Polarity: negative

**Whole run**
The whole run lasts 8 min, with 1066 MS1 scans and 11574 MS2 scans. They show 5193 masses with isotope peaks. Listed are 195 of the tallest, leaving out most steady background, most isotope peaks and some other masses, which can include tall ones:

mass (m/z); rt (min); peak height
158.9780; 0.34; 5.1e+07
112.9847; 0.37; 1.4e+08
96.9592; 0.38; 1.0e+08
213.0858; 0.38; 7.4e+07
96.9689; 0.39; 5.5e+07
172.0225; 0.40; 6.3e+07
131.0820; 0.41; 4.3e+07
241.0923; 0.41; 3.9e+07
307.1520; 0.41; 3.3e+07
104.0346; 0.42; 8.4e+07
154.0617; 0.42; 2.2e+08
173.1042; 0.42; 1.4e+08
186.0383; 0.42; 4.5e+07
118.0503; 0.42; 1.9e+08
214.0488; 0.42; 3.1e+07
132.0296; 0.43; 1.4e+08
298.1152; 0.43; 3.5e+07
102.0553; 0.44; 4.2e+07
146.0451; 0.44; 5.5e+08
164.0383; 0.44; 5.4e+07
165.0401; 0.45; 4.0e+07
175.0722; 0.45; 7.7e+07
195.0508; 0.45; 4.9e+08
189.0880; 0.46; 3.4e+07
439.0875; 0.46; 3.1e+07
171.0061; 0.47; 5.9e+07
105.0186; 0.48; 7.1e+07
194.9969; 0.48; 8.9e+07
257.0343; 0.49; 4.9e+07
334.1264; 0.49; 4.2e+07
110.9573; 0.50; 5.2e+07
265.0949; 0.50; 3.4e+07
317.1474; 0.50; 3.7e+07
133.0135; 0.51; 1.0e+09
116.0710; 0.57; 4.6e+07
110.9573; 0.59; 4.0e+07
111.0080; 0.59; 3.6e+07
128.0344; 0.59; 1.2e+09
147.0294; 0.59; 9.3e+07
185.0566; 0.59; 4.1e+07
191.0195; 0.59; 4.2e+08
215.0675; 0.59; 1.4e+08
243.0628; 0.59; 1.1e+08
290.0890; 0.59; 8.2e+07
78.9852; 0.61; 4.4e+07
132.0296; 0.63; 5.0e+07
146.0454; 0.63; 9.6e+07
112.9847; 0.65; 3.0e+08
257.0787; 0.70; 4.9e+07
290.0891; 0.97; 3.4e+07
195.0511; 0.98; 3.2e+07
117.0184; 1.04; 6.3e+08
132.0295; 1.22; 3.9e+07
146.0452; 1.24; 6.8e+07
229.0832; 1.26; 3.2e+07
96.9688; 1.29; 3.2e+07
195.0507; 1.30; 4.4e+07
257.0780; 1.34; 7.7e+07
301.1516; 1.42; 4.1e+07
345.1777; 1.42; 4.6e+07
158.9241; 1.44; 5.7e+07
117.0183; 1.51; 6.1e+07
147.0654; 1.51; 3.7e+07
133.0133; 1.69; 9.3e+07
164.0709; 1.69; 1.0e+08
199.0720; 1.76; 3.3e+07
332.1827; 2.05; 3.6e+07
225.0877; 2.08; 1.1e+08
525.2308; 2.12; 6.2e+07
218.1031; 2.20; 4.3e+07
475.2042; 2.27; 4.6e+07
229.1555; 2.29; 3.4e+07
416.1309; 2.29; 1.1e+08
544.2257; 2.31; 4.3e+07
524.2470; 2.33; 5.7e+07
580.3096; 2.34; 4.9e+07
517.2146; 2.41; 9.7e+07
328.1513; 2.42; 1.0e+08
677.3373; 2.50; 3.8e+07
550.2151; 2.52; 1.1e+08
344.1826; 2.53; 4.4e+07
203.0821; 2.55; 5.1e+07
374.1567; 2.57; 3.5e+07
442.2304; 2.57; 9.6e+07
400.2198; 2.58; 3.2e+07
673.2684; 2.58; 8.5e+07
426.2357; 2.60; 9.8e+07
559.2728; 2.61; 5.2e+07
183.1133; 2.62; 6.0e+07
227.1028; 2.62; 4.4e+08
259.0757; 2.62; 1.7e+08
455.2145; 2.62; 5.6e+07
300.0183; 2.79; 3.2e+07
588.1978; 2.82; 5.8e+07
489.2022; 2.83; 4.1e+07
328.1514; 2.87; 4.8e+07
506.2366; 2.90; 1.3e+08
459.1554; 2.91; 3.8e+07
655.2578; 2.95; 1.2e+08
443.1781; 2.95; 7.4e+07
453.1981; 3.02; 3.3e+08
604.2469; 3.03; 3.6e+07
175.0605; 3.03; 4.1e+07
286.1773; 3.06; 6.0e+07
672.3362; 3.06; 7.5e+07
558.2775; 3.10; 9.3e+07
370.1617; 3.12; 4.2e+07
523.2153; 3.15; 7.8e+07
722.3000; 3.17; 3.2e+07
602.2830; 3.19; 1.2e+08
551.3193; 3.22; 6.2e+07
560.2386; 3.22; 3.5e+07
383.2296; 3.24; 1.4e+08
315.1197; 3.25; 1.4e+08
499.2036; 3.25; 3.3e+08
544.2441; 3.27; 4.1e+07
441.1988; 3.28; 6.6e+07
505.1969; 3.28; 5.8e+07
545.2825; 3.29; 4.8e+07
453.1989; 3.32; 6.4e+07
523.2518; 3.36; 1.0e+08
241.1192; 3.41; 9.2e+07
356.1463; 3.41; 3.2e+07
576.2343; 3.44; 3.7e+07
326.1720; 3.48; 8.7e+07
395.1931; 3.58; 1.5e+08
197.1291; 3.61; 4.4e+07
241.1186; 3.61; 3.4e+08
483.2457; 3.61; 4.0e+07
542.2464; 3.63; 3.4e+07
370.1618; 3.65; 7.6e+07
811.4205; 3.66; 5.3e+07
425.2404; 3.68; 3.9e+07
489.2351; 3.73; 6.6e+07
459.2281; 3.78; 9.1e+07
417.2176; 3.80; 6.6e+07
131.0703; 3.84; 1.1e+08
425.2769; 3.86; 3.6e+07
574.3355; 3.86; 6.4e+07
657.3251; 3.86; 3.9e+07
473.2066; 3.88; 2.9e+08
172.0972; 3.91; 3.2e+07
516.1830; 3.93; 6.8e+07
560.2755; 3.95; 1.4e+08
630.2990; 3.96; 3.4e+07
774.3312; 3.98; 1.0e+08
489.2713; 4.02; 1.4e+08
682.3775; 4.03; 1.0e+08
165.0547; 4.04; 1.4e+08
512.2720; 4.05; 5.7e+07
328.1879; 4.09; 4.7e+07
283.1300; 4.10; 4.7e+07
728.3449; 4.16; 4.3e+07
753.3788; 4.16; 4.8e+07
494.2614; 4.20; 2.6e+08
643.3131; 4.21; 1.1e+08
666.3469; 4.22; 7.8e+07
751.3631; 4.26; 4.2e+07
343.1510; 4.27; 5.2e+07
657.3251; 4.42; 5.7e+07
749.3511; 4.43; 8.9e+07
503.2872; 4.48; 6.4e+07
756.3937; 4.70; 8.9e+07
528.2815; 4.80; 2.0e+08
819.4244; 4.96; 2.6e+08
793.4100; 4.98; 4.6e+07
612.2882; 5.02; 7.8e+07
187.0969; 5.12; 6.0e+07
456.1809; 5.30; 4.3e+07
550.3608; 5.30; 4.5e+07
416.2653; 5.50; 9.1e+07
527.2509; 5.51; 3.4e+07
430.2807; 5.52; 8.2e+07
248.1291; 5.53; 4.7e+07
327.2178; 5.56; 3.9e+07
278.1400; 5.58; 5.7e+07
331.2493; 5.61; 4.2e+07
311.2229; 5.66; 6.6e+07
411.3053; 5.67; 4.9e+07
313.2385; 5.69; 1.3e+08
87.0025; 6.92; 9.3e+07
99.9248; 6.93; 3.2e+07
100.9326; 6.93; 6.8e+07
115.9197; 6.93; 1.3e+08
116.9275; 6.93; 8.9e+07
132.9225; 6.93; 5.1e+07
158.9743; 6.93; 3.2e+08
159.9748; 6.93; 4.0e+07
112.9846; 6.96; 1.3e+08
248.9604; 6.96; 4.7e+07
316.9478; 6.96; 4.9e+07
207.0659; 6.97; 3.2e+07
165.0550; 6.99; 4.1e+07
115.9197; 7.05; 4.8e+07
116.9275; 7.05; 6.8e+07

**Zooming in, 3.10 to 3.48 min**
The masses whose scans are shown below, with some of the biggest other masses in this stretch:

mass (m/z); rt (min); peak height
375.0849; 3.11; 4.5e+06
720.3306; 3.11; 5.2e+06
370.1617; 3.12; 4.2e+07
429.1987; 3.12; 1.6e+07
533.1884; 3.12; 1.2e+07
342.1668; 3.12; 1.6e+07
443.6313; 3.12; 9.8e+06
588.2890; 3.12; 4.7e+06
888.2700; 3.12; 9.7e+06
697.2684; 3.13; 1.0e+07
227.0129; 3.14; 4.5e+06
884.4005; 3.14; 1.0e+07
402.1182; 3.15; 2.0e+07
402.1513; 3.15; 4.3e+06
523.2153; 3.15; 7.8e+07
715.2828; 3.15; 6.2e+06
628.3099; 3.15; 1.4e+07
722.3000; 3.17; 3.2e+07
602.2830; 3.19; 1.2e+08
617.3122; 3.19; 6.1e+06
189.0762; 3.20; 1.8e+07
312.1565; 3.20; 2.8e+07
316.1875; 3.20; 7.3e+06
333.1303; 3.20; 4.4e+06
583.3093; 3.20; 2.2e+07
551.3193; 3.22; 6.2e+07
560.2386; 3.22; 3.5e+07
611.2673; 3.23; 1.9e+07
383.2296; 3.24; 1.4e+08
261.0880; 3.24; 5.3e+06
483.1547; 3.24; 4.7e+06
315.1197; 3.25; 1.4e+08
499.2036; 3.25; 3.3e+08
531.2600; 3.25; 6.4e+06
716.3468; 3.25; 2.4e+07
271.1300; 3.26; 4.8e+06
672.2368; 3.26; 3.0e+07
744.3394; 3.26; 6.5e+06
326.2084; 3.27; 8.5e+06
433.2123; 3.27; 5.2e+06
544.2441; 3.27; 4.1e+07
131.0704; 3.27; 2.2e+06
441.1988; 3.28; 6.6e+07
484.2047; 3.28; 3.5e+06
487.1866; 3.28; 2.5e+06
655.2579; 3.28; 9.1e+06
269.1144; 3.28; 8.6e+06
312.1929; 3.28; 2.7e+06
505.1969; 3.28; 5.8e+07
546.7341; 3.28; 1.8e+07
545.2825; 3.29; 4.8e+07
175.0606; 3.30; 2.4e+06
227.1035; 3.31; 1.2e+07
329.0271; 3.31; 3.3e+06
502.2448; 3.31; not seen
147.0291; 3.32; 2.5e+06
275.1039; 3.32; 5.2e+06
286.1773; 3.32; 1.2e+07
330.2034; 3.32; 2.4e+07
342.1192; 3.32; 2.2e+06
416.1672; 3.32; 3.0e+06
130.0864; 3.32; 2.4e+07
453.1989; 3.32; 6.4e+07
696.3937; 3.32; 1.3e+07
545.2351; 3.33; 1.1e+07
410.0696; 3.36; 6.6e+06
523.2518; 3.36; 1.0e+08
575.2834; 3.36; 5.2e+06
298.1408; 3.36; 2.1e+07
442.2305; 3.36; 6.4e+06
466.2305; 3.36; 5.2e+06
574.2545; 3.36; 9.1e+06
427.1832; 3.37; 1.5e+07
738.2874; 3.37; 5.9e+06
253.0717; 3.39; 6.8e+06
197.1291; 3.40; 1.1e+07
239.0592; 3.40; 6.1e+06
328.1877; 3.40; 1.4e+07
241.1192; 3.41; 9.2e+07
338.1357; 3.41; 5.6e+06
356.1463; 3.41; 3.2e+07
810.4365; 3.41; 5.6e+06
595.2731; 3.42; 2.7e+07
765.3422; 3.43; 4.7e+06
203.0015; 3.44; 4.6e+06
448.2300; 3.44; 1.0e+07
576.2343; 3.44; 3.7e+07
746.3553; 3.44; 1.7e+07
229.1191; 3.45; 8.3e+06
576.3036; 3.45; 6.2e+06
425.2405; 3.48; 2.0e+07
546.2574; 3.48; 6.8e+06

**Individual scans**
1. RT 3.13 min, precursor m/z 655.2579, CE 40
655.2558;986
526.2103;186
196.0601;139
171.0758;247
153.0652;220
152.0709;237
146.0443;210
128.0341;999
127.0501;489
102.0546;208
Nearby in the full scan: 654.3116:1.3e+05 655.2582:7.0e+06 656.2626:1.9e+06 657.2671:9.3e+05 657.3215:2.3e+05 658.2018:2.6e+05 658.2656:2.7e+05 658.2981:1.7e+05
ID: Ion C27H39N6O13-, likely [M-H]- of C27H40N6O13; structure open.
Candidates for C27H40N6O13 [M-H]-, with the chance of each:
  CC(C)C(NC(=O)C(CC(=O)O)NC(=O)C1CCC(=O)N1)C(=O)N1CCCC1C(=O)NC(CO)C(=O)NC(CCC(=O)O)C(=O)O (in silico): 11%
  something else: 89%
Peak formulas, by exact mass:
  655.2558 precursor
  526.2103 C22H32N5O10-
  171.0758 C7H11N2O3-
  153.0652 C7H9N2O2-
  152.0709 C8H10NO2-
  146.0443 C5H8NO4-
  128.0341 C5H6NO3-
  127.0501 C5H7N2O2-
  102.0546 C4H8NO2-

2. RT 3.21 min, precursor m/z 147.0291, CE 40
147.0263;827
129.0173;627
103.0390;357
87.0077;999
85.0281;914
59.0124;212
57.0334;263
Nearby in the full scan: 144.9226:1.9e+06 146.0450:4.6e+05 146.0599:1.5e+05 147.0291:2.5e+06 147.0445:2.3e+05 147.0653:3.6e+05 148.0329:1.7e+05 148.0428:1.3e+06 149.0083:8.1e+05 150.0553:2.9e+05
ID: Putatively Citramalic acid (C5H8O5, [M-H]-): CC(O)(CC(=O)O)C(=O)O.
Peak formulas, by exact mass:
  129.0173 C5H5O4-
  103.0390 C4H7O3-
  87.0077 C3H3O3-
  85.0281 C4H5O2-
  59.0124 C2H3O2- acetate or sugar cross-ring ion
  57.0334 C3H5O-

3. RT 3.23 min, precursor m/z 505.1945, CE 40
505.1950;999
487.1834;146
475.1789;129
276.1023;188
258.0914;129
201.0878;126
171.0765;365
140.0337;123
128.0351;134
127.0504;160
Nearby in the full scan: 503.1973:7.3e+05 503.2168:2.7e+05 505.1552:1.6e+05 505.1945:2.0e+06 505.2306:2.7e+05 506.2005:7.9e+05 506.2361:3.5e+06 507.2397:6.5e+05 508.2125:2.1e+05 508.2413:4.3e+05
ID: Best ion formula, uncertain: C20H33N4O9S-. This scan alone may not settle the call.
Peak formulas, by exact mass:
  505.1950 precursor
  487.1834 C20H31N4O8S-
  475.1789 C19H31N4O8S-
  201.0878 C8H13N2O4-
  171.0765 C7H11N2O3-
  140.0337 C6H6NO3-
  128.0351 C5H6NO3-
  127.0504 C5H7N2O2-

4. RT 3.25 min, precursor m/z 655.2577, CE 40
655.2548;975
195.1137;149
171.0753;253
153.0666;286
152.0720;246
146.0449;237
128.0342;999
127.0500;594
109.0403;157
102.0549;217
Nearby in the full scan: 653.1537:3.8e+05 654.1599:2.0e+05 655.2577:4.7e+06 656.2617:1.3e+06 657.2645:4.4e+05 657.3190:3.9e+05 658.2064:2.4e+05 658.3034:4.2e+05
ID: Ion C27H39N6O13-, likely [M-H]- of C27H40N6O13; structure open.
Candidates for C27H40N6O13 [M-H]-, with the chance of each:
  CC(C)C(NC(=O)C(CC(=O)O)NC(=O)C1CCC(=O)N1)C(=O)N1CCCC1C(=O)NC(CO)C(=O)NC(CCC(=O)O)C(=O)O (in silico): 11%
  something else: 89%
Peak formulas, by exact mass:
  655.2548 precursor
  195.1137 C10H15N2O2-
  171.0753 C7H11N2O3-
  153.0666 C7H9N2O2-
  128.0342 C5H6NO3-
  127.0500 C5H7N2O2-
  109.0403 C5H5N2O-
  102.0549 C4H8NO2-

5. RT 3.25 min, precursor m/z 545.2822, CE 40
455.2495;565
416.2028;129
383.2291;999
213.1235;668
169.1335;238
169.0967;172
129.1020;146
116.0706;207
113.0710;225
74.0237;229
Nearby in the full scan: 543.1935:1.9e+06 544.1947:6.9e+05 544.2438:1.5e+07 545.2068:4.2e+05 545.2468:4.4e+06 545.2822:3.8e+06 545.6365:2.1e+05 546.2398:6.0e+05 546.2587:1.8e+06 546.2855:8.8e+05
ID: Ion C24H41N4O10-, likely [M-H]- of C24H42N4O10; structure open. The spectrum may be mixed.
Peak formulas, by exact mass:
  455.2495 C21H35N4O7-
  213.1235 C10H17N2O3-
  169.1335 C9H17N2O-
  169.0967 C8H13N2O2-
  129.1020 C6H13N2O-
  116.0706 C5H10NO2-
  113.0710 C5H9N2O-
  74.0237 C2H4NO2-

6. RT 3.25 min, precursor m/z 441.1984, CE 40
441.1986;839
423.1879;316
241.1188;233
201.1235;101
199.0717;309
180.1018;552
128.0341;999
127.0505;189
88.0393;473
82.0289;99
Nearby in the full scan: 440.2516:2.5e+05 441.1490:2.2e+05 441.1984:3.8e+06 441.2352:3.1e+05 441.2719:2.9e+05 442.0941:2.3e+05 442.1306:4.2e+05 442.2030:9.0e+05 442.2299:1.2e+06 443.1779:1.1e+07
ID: Ion formula C19H29N4O8-; adduct and structure open. Likely class: Polypeptides.
Peak formulas, by exact mass:
  441.1986 precursor
  423.1879 C19H27N4O7-
  241.1188 C11H17N2O4-
  201.1235 C9H17N2O3-
  199.0717 C8H11N2O4-
  180.1018 C10H14NO2-
  128.0341 C5H6NO3-
  127.0505 C5H7N2O2-
  88.0393 C3H6NO2-
  82.0289 C4H4NO-

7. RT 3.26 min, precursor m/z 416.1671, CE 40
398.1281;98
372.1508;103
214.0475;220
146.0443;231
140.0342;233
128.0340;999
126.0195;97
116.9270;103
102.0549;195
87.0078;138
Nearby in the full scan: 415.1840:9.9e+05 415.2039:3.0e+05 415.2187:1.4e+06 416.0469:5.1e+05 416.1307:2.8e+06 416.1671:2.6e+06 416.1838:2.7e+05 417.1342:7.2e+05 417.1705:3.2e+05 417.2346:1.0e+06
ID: Ion formula C17H26N3O9-; adduct and structure open. Another ion of the same compound would help confirm this.
Peak formulas, by exact mass:
  214.0475 C12H8NO3-
  146.0443 C5H8NO4-
  140.0342 C6H6NO3-
  128.0340 C5H6NO3-
  126.0195 C5H4NO3-
  102.0549 C4H8NO2-
  87.0078 C3H3O3-

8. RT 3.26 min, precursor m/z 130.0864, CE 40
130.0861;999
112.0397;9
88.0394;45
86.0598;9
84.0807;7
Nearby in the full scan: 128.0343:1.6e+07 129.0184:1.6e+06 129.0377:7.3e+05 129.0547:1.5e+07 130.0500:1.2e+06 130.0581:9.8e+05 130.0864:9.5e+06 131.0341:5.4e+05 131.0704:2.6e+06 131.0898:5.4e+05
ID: Ion formula C6H12NO2-; adduct and structure open. Likely class: Carboxylic acids and derivatives. Possibly formed in the source.
Peak formulas, by exact mass:
  130.0861 precursor
  88.0394 C3H6NO2-
  86.0598 C4H8NO-
  84.0807 C5H10N-

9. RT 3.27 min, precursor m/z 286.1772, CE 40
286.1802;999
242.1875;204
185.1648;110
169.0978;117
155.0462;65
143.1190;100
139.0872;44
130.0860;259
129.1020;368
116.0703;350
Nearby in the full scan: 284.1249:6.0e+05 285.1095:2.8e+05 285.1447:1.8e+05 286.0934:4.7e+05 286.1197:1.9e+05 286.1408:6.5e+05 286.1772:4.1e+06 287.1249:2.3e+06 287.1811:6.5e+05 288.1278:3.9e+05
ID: Tentative formulas, best first: C13H24N3O4- 0.55. The first would be C13H25N3O4 as [M-H]-. If C13H24N3O4-: fragments: 185.1648 C10H21N2O-, 169.0978 C8H13N2O2-, 155.0462 C6H7N2O3-, 143.1190 C7H15N2O-, 139.0872 C7H11N2O-, 130.0860 C6H12NO2-, 129.1020 C6H13N2O-, 116.0703 C5H10NO2-. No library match.

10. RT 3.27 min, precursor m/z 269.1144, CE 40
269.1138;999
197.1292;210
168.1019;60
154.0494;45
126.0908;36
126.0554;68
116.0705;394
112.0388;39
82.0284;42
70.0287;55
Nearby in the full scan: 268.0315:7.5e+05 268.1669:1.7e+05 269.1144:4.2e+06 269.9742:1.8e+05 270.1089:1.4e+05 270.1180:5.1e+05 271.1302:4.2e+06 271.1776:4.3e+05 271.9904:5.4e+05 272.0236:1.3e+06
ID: Ion formula C12H17N2O5-; adduct and structure open. Likely class: Carboxylic acids and derivatives.
Peak formulas, by exact mass:
  269.1138 precursor
  197.1292 C10H17N2O2-
  168.1019 C9H14NO2-
  154.0494 C7H8NO3-
  126.0908 C7H12NO-
  126.0554 C6H8NO2-
  116.0705 C5H10NO2-
  112.0388 C5H6NO2-
  82.0284 C4H4NO-
  70.0287 C3H4NO-

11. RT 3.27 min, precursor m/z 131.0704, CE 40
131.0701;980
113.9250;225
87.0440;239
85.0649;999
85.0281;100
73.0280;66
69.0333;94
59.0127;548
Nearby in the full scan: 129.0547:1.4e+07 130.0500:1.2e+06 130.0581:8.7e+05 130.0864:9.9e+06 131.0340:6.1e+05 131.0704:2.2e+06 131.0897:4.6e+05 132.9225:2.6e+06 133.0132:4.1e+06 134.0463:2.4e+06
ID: Ion formula C6H11O3-; adduct and structure open.
Peak formulas, by exact mass:
  131.0701 precursor
  87.0440 C4H7O2-
  85.0649 C5H9O-
  85.0281 C4H5O2-
  73.0280 C3H5O2-
  69.0333 C4H5O-
  59.0127 C2H3O2-

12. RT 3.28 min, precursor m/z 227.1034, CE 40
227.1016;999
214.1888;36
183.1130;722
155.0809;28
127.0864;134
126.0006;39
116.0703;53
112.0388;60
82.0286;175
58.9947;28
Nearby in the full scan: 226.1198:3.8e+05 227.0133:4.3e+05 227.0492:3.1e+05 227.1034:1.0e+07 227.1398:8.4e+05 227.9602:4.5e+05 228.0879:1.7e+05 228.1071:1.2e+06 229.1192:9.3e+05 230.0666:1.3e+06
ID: Likely Pyroglutamylvaline, CC(C)C(NC(=O)C1CCC(=O)N1)C(=O)O or a close isomer (C10H16N2O4, [M-H]-). Likely class: Carboxylic acids and derivatives. This scan alone may not settle the call.
Peak formulas, by exact mass:
  227.1016 precursor
  183.1130 C9H15N2O2-
  127.0864 C6H11N2O-
  116.0703 C5H10NO2-
  112.0388 C5H6NO2-
  82.0286 C4H4NO-

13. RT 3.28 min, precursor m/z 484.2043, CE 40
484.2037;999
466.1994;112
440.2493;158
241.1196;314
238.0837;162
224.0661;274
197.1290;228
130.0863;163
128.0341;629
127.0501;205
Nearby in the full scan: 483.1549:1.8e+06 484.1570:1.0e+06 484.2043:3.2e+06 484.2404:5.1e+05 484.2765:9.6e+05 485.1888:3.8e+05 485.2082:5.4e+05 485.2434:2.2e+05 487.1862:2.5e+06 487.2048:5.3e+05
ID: By mass alone: 128.0341 C5H6NO3-. No confident formula. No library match.

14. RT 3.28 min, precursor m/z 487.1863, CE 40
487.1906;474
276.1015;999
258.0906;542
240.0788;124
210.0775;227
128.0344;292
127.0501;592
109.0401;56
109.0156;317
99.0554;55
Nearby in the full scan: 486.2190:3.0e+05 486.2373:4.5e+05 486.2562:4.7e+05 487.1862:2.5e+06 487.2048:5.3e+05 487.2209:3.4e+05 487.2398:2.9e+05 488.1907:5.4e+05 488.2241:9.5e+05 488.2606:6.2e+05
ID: Best ion formula, uncertain: C20H31N4O8S-. Another ion of the same compound would help confirm this.
Peak formulas, by exact mass:
  128.0344 C5H6NO3-
  127.0501 C5H7N2O2-
  109.0401 C5H5N2O-
  99.0554 C4H7N2O-

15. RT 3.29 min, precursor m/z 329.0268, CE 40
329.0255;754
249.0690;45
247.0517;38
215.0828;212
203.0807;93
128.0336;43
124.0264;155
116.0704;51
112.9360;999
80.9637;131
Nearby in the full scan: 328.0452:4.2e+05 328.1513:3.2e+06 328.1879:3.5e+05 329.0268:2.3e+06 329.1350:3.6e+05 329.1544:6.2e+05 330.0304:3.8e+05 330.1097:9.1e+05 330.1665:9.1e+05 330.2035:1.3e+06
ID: Tentative formulas, best first: C12H13N2O5S2- 0.66. The first would be C12H14N2O5S2 as [M-H]-. If C12H13N2O5S2-: peaks explained: 249.0690 C12H13N2O2S-, 203.0807 C11H11N2O2-, 128.0336 C5H6NO3-, 112.9360 HO3S2-, 80.9637 HO3S-. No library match.

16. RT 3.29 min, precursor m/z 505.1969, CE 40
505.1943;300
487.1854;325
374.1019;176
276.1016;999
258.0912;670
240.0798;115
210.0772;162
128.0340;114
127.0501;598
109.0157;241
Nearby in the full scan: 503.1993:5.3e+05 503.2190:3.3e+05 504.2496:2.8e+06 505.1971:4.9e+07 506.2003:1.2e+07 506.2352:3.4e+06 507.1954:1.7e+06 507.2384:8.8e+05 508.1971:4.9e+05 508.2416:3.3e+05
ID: Best ion formula, uncertain: C20H33N4O9S-.
Peak formulas, by exact mass:
  505.1943 precursor
  487.1854 C20H31N4O8S-
  128.0340 C5H6NO3-
  127.0501 C5H7N2O2-

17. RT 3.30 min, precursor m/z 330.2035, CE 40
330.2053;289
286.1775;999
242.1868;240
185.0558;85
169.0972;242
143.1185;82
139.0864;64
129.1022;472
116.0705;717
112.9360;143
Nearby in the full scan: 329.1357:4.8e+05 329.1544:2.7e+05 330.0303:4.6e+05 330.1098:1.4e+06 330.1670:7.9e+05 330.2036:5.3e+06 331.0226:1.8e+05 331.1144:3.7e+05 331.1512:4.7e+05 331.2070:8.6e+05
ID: Ion C15H28N3O5-, likely [M-H]- of C15H29N3O5; structure open.
Candidates for C15H29N3O5 [M-H]-, with the chance of each:
  Leu-Thr-Val, CC(C)CC(N)C(=O)NC(C(=O)NC(C(=O)O)C(C)C)C(C)O: 14%
  Ile-Thr-Val, CCC(C)C(N)C(=O)NC(C(=O)NC(C(=O)O)C(C)C)C(C)O: 11%
  something else: 75%
Peak formulas, by exact mass:
  185.0558 C7H9N2O4-
  169.0972 C8H13N2O2-
  143.1185 C7H15N2O-
  139.0864 C7H11N2O-
  129.1022 C6H13N2O-
  116.0705 C5H10NO2-

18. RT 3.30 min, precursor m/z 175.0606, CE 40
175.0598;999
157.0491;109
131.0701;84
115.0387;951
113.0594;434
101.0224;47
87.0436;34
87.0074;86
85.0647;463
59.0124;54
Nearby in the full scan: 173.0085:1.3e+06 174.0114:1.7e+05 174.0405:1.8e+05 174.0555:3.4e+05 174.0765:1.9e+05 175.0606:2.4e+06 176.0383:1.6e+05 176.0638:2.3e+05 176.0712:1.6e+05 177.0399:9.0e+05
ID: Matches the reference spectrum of 2-Isopropylmalic acid. Formula C7H12O5, ion [M-H]-, structure CC(C)C(O)(CC(=O)O)C(=O)O.
Peak formulas, by exact mass:
  175.0598 precursor
  157.0491 C7H9O4-
  131.0701 C6H11O3-
  115.0387 C5H7O3- (*C(O)(C(=O)O)C(C)C)
  113.0594 C6H9O2-
  87.0436 C4H7O2-
  85.0647 C5H9O-
  59.0124 C2H3O2- acetate or sugar cross-ring ion

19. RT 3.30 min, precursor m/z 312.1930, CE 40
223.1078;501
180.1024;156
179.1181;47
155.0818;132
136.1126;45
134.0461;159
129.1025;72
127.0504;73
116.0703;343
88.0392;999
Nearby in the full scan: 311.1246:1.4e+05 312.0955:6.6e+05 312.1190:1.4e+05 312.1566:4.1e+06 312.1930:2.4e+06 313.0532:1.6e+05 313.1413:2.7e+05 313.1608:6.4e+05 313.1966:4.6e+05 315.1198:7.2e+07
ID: Ion formula C15H26N3O4-; adduct and structure open. Another ion of the same compound would help confirm this.
Peak formulas, by exact mass:
  223.1078 C11H15N2O3-
  180.1024 C10H14NO2-
  179.1181 C10H15N2O-
  155.0818 C7H11N2O2-
  136.1126 C9H14N-
  134.0461 C4H8NO4-
  129.1025 C6H13N2O-
  127.0504 C5H7N2O2-
  116.0703 C5H10NO2-
  88.0392 C3H6NO2-

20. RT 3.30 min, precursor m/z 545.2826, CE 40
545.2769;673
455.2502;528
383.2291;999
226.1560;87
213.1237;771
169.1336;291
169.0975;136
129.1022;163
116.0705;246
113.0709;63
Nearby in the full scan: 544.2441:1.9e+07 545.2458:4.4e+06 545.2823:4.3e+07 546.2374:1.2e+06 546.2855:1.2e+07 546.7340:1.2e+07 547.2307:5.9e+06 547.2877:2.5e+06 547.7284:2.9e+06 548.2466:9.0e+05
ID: Ion C24H41N4O10-, likely [M-H]- of C24H42N4O10; structure open.
Peak formulas, by exact mass:
  545.2769 precursor
  455.2502 C21H35N4O7-
  213.1237 C10H17N2O3-
  169.1336 C9H17N2O-
  169.0975 C8H13N2O2-
  129.1022 C6H13N2O-
  116.0705 C5H10NO2-
  113.0709 C5H9N2O-

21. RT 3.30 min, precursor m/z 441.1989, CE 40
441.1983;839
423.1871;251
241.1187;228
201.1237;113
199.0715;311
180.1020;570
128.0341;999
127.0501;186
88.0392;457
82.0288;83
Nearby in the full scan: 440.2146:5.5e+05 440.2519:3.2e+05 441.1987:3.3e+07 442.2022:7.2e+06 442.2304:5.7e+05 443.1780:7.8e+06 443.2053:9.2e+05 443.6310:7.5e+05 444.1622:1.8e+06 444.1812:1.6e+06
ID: Ion formula C19H29N4O8-; adduct and structure open. Likely class: Polypeptides.
Peak formulas, by exact mass:
  441.1983 precursor
  423.1871 C19H27N4O7-
  241.1187 C11H17N2O4-
  201.1237 C9H17N2O3-
  199.0715 C8H11N2O4-
  180.1020 C10H14NO2-
  128.0341 C5H6NO3-
  127.0501 C5H7N2O2-
  88.0392 C3H6NO2-
  82.0288 C4H4NO-

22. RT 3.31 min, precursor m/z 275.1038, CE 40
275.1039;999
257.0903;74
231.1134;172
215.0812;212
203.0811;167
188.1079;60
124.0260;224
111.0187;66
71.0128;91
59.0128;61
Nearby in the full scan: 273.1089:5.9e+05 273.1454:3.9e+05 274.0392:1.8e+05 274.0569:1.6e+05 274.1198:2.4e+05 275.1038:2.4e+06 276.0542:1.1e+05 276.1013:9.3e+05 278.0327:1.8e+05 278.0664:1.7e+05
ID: Ion formula C14H15N2O4-; adduct and structure open.
Peak formulas, by exact mass:
  275.1039 precursor
  257.0903 C14H13N2O3-
  231.1134 C13H15N2O2-
  215.0812 C12H11N2O2-
  203.0811 C11H11N2O2-
  188.1079 C12H14NO-
  111.0187 C4H3N2O2-
  71.0128 C3H3O2-
  59.0128 C2H3O2-

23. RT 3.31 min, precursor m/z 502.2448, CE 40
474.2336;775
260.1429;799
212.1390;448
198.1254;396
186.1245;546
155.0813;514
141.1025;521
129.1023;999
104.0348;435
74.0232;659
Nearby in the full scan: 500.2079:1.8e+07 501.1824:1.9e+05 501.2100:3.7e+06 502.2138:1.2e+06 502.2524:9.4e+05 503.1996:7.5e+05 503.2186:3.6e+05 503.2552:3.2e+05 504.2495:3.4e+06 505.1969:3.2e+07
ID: By mass alone: 104.0348 C3H6NO3-, 74.0232 C2H4NO2-. Often a marker: 74.0232 (glycinate); isomers are possible. No confident formula. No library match.

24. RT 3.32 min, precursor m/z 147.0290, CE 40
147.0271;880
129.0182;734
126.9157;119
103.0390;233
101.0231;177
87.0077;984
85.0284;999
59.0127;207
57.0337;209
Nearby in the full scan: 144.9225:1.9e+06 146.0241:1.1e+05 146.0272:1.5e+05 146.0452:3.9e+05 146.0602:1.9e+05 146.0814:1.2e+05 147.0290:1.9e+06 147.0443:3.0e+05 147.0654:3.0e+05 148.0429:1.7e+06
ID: C5H8O5, seen as [M-H]-. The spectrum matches Citramalic acid, CC(O)(CC(=O)O)C(=O)O (MSI level 2). (Lipids and lipid-like molecules > Fatty Acyls).
Peak formulas, by exact mass:
  147.0271 precursor
  129.0182 C5H5O4-
  103.0390 C4H7O3-
  101.0231 C4H5O3-
  87.0077 C3H3O3-
  85.0284 C4H5O2-
  59.0127 C2H3O2- acetate or sugar cross-ring ion
  57.0337 C3H5O-

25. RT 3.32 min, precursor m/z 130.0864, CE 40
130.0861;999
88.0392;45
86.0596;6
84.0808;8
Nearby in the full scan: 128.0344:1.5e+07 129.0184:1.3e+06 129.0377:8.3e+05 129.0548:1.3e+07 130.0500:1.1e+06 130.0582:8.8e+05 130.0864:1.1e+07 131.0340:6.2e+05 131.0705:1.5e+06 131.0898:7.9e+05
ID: Ion formula C6H12NO2-; adduct and structure open. Likely class: Carboxylic acids and derivatives. Possibly formed in the source.
Peak formulas, by exact mass:
  130.0861 precursor
  88.0392 C3H6NO2-
  86.0596 C4H8NO-
  84.0808 C5H10N-

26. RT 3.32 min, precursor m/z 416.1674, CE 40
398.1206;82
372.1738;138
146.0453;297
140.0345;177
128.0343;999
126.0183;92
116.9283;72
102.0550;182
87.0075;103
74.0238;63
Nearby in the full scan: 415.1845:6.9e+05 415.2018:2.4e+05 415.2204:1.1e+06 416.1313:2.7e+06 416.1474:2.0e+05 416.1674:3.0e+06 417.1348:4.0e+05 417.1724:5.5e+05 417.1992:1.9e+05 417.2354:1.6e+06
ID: Ion formula C17H26N3O9-; adduct and structure open. Another ion of the same compound would help confirm this.
Peak formulas, by exact mass:
  372.1738 C16H26N3O7-
  146.0453 C5H8NO4-
  140.0345 C6H6NO3-
  128.0343 C5H6NO3-
  126.0183 C5H4NO3-
  102.0550 C4H8NO2-
  87.0075 C3H3O3-
  74.0238 C2H4NO2-

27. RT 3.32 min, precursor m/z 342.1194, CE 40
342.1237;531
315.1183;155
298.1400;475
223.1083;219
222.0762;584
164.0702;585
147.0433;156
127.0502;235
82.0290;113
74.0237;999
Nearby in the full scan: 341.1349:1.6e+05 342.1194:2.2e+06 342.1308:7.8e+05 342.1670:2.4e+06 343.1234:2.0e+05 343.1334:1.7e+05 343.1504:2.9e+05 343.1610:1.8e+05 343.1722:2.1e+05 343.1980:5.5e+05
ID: By mass alone: 82.0290 C4H4NO-, 74.0237 C2H4NO2-. Often a marker: 74.0237 (glycinate); isomers are possible. No confident formula. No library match. The spectrum may be mixed.

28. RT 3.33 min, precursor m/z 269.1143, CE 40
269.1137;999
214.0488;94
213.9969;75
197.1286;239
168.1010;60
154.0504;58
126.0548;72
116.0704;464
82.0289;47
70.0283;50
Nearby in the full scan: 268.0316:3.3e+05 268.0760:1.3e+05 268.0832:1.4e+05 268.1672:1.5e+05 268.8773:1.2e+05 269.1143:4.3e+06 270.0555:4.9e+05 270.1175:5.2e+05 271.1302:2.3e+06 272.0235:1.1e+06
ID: Ion formula C12H17N2O5-; adduct and structure open. Likely class: Carboxylic acids and derivatives.
Peak formulas, by exact mass:
  269.1137 precursor
  197.1286 C10H17N2O2-
  168.1010 C9H14NO2-
  154.0504 C7H8NO3-
  126.0548 C6H8NO2-
  116.0704 C5H10NO2-
  82.0289 C4H4NO-
  70.0283 C3H4NO-

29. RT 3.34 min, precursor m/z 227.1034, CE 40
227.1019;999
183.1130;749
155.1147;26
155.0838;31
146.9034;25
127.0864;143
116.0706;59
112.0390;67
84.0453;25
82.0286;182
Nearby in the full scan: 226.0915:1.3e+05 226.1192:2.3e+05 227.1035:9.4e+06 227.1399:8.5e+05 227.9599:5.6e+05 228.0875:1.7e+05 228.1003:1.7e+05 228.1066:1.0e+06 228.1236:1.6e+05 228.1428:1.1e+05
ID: Ion formula C10H15N2O4-; adduct and structure open. Possibly formed in the source.
Peak formulas, by exact mass:
  227.1019 precursor
  183.1130 C9H15N2O2-
  127.0864 C6H11N2O-
  116.0706 C5H10NO2-
  112.0390 C5H6NO2-
  82.0286 C4H4NO-

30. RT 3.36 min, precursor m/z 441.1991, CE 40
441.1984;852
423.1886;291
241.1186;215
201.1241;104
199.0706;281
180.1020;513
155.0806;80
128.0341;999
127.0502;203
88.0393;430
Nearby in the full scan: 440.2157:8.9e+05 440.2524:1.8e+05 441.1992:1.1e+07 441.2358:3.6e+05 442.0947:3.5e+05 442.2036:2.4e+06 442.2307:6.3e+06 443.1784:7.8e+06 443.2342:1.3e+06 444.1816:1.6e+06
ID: Ion formula C19H29N4O8-; adduct and structure open.
Peak formulas, by exact mass:
  441.1984 precursor
  241.1186 C11H17N2O4-
  201.1241 C9H17N2O3-
  199.0706 C8H11N2O4-
  180.1020 C10H14NO2-
  155.0806 C7H11N2O2-
  128.0341 C5H6NO3-
  127.0502 C5H7N2O2-
  88.0393 C3H6NO2-

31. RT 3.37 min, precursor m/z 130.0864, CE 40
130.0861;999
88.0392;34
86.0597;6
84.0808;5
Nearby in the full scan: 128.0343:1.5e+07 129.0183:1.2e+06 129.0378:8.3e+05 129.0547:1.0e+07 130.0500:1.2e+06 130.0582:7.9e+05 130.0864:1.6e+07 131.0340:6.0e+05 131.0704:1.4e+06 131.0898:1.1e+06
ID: Ion formula C6H12NO2-; adduct and structure open. Possibly formed in the source.
Peak formulas, by exact mass:
  130.0861 precursor
  88.0392 C3H6NO2-
  86.0597 C4H8NO-
  84.0808 C5H10N-

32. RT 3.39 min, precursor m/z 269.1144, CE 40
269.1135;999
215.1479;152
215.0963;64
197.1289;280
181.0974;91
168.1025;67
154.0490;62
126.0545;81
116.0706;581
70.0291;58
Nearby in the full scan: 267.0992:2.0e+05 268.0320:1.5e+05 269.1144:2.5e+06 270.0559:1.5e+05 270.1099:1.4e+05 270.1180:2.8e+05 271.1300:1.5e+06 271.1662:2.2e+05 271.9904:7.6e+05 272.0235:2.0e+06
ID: Ion C12H17N2O5-, likely [M-H]- of C12H18N2O5; structure open. Likely class: Carboxylic acids and derivatives.
Peak formulas, by exact mass:
  269.1135 precursor
  197.1289 C10H17N2O2-
  181.0974 C9H13N2O2-
  168.1025 C9H14NO2-
  154.0490 C7H8NO3-
  126.0545 C6H8NO2-
  116.0706 C5H10NO2-
  70.0291 C3H4NO-

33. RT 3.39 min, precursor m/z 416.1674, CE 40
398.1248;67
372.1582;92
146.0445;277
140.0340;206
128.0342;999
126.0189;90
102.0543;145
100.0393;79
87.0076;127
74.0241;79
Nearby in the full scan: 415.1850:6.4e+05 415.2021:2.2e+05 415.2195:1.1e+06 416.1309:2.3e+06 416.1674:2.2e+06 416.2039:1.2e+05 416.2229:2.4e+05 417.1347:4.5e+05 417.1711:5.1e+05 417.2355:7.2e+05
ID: Ion formula C17H26N3O9-; adduct and structure open. Another ion of the same compound would help confirm this.
Peak formulas, by exact mass:
  146.0445 C5H8NO4-
  140.0340 C6H6NO3-
  128.0342 C5H6NO3-
  126.0189 C5H4NO3-
  102.0543 C4H8NO2-
  100.0393 C4H6NO2-
  87.0076 C3H3O3-
  74.0241 C2H4NO2-

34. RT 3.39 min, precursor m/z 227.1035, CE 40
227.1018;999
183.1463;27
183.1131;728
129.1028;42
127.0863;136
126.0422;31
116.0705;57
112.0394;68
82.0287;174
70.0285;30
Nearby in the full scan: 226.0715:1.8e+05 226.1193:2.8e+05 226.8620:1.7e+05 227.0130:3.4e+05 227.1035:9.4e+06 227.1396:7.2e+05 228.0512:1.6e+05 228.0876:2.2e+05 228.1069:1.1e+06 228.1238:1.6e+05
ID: Ion formula C10H15N2O4-; adduct and structure open. Likely class: Carboxylic acids and derivatives. Possibly formed in the source.
Peak formulas, by exact mass:
  227.1018 precursor
  183.1131 C9H15N2O2-
  129.1028 C6H13N2O-
  127.0863 C6H11N2O-
  116.0705 C5H10NO2-
  112.0394 C5H6NO2-
  82.0287 C4H4NO-
  70.0285 C3H4NO-

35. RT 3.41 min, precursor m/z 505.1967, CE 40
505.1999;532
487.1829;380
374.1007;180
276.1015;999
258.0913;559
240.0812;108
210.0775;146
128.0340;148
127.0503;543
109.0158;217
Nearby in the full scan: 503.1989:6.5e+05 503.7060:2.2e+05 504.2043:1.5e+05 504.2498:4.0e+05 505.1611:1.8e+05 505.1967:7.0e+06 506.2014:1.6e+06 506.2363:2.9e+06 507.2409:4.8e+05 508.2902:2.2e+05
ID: Losses from the precursor: H2O to 487.1829. By mass alone: 128.0340 C5H6NO3-. Tentative formulas, best first: C28H29N2O7- 0.36. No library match.

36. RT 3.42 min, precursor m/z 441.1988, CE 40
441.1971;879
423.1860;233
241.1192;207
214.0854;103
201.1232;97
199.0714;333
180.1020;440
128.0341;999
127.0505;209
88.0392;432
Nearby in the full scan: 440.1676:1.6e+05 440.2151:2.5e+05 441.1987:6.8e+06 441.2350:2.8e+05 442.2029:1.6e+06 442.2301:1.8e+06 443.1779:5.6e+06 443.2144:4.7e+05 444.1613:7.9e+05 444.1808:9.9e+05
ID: Ion formula C19H29N4O8-; adduct and structure open. Likely class: Polypeptides.
Peak formulas, by exact mass:
  441.1971 precursor
  423.1860 C19H27N4O7-
  214.0854 C13H12NO2-
  201.1232 C9H17N2O3-
  199.0714 C8H11N2O4-
  180.1020 C10H14NO2-
  128.0341 C5H6NO3-
  127.0505 C5H7N2O2-
  88.0392 C3H6NO2-

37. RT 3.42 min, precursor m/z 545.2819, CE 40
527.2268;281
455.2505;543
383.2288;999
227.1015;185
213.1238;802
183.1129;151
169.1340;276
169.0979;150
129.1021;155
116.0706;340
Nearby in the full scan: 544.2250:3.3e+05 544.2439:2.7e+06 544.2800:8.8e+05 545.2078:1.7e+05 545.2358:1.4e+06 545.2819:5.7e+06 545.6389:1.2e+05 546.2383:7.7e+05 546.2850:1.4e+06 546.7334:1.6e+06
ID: Losses from the precursor: C6H10O5 to 383.2288. By mass alone: 169.1340 C9H17N2O-, 116.0706 C5H10NO2-. Tentative formulas, best first: C24H41N4O10- 0.12. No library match.

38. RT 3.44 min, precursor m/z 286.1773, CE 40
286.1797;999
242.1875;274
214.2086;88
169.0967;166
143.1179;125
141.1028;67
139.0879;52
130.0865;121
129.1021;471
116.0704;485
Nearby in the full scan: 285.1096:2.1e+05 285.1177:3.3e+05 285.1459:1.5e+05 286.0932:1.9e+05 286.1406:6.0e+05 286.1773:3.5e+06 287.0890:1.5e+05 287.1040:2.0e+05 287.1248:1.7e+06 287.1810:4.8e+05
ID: Losses from the precursor: CO2 to 242.1875. By mass alone: 116.0704 C5H10NO2-. No confident formula. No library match.

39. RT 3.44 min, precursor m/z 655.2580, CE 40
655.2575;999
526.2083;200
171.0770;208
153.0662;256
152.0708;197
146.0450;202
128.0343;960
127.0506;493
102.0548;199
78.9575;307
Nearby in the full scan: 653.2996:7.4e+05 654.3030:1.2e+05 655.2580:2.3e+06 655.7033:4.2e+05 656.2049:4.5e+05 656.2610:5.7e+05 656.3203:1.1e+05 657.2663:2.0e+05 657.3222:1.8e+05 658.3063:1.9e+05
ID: Ion C27H39N6O13-, likely [M-H]- of C27H40N6O13; structure open.
Candidates for C27H40N6O13 [M-H]-, with the chance of each:
  CC(C)C(NC(=O)C(CC(=O)O)NC(=O)C1CCC(=O)N1)C(=O)N1CCCC1C(=O)NC(CO)C(=O)NC(CCC(=O)O)C(=O)O (in silico): 11%
  something else: 89%
Peak formulas, by exact mass:
  655.2575 precursor
  171.0770 C7H11N2O3-
  153.0662 C7H9N2O2-
  152.0708 C8H10NO2-
  128.0343 C5H6NO3-
  127.0506 C5H7N2O2-
  102.0548 C4H8NO2-

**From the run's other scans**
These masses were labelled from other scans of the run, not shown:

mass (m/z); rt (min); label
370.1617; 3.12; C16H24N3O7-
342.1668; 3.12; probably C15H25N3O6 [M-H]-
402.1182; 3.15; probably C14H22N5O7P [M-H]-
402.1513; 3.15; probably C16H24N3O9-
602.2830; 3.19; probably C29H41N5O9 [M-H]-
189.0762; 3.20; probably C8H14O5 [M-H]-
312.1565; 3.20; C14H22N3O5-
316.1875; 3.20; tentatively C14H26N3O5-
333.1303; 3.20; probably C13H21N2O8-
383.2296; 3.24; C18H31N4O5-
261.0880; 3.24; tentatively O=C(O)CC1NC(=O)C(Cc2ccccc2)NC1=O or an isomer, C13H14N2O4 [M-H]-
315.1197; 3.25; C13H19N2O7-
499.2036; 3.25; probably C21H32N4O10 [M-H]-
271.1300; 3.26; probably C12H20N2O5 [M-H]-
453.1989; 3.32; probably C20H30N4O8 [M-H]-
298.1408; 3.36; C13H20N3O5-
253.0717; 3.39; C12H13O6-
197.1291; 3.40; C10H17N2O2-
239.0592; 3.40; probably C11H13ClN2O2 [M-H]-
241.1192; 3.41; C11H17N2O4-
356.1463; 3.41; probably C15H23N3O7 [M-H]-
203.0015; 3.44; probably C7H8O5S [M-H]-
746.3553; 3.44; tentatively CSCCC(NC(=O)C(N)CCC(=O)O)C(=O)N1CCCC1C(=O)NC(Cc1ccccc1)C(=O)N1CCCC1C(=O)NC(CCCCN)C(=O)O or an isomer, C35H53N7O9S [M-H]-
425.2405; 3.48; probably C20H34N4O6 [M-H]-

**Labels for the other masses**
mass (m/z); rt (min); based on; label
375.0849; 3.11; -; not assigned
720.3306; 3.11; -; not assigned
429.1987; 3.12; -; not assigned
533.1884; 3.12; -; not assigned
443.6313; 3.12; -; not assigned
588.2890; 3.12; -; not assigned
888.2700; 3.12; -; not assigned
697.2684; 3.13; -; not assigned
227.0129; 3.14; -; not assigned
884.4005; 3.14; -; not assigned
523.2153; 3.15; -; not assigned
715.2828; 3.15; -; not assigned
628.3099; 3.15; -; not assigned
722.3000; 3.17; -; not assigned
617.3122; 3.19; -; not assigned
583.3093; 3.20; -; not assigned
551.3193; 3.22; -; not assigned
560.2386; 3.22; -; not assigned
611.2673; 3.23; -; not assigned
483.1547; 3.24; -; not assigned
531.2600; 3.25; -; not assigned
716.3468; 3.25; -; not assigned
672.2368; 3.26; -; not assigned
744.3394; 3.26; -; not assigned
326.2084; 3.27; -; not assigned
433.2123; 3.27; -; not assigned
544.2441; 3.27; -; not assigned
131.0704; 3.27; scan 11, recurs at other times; C6H11O3- (perhaps background, or a peak's tail)
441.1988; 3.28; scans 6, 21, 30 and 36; C19H29N4O8-
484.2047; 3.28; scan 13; not assigned
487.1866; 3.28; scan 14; tentatively C20H31N4O8S-
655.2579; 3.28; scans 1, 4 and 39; probably C27H40N6O13 [M-H]-
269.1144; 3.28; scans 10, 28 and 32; probably C12H18N2O5 [M-H]-
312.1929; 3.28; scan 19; probably C15H26N3O4-
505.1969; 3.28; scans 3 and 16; tentatively C20H33N4O9S-
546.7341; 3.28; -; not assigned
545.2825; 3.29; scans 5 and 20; probably C24H42N4O10 [M-H]- (the spectrum may be mixed)
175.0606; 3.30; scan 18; putatively 2-Isopropylmalic acid, C7H12O5 [M-H]-
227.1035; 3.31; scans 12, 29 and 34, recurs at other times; likely Pyroglutamylvaline or an isomer, C10H16N2O4 [M-H]- (perhaps background, or a peak's tail)
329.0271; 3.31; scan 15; not assigned
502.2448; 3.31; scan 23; not assigned
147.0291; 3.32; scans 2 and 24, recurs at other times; putatively Citramalic acid, C5H8O5 [M-H]- (perhaps background, or a peak's tail)
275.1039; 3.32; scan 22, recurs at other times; C14H15N2O4- (perhaps background, or a peak's tail)
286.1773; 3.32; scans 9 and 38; not assigned
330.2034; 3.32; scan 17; probably C15H29N3O5 [M-H]-
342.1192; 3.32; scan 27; not assigned
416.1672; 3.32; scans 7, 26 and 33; probably C17H26N3O9-
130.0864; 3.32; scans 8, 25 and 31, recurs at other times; C6H12NO2- (perhaps background, or a peak's tail)
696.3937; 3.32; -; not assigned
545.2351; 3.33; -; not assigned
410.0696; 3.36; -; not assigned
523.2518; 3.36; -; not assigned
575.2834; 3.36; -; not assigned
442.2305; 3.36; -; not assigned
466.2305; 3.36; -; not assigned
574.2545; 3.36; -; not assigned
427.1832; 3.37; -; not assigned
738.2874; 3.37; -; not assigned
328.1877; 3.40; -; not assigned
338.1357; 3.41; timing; probably [M-H-H2O]- of the molecule that gives 356.1463 (C15H23N3O7)
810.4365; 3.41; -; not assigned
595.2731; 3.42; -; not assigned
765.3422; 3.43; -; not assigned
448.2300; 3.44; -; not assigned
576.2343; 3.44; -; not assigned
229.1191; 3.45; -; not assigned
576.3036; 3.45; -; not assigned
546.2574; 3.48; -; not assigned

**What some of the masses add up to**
- At 3.41 min, 2 masses probably come from one molecule, C15H23N3O7: 356.1463 [M-H]- and 338.1357 [M-H-H2O]-.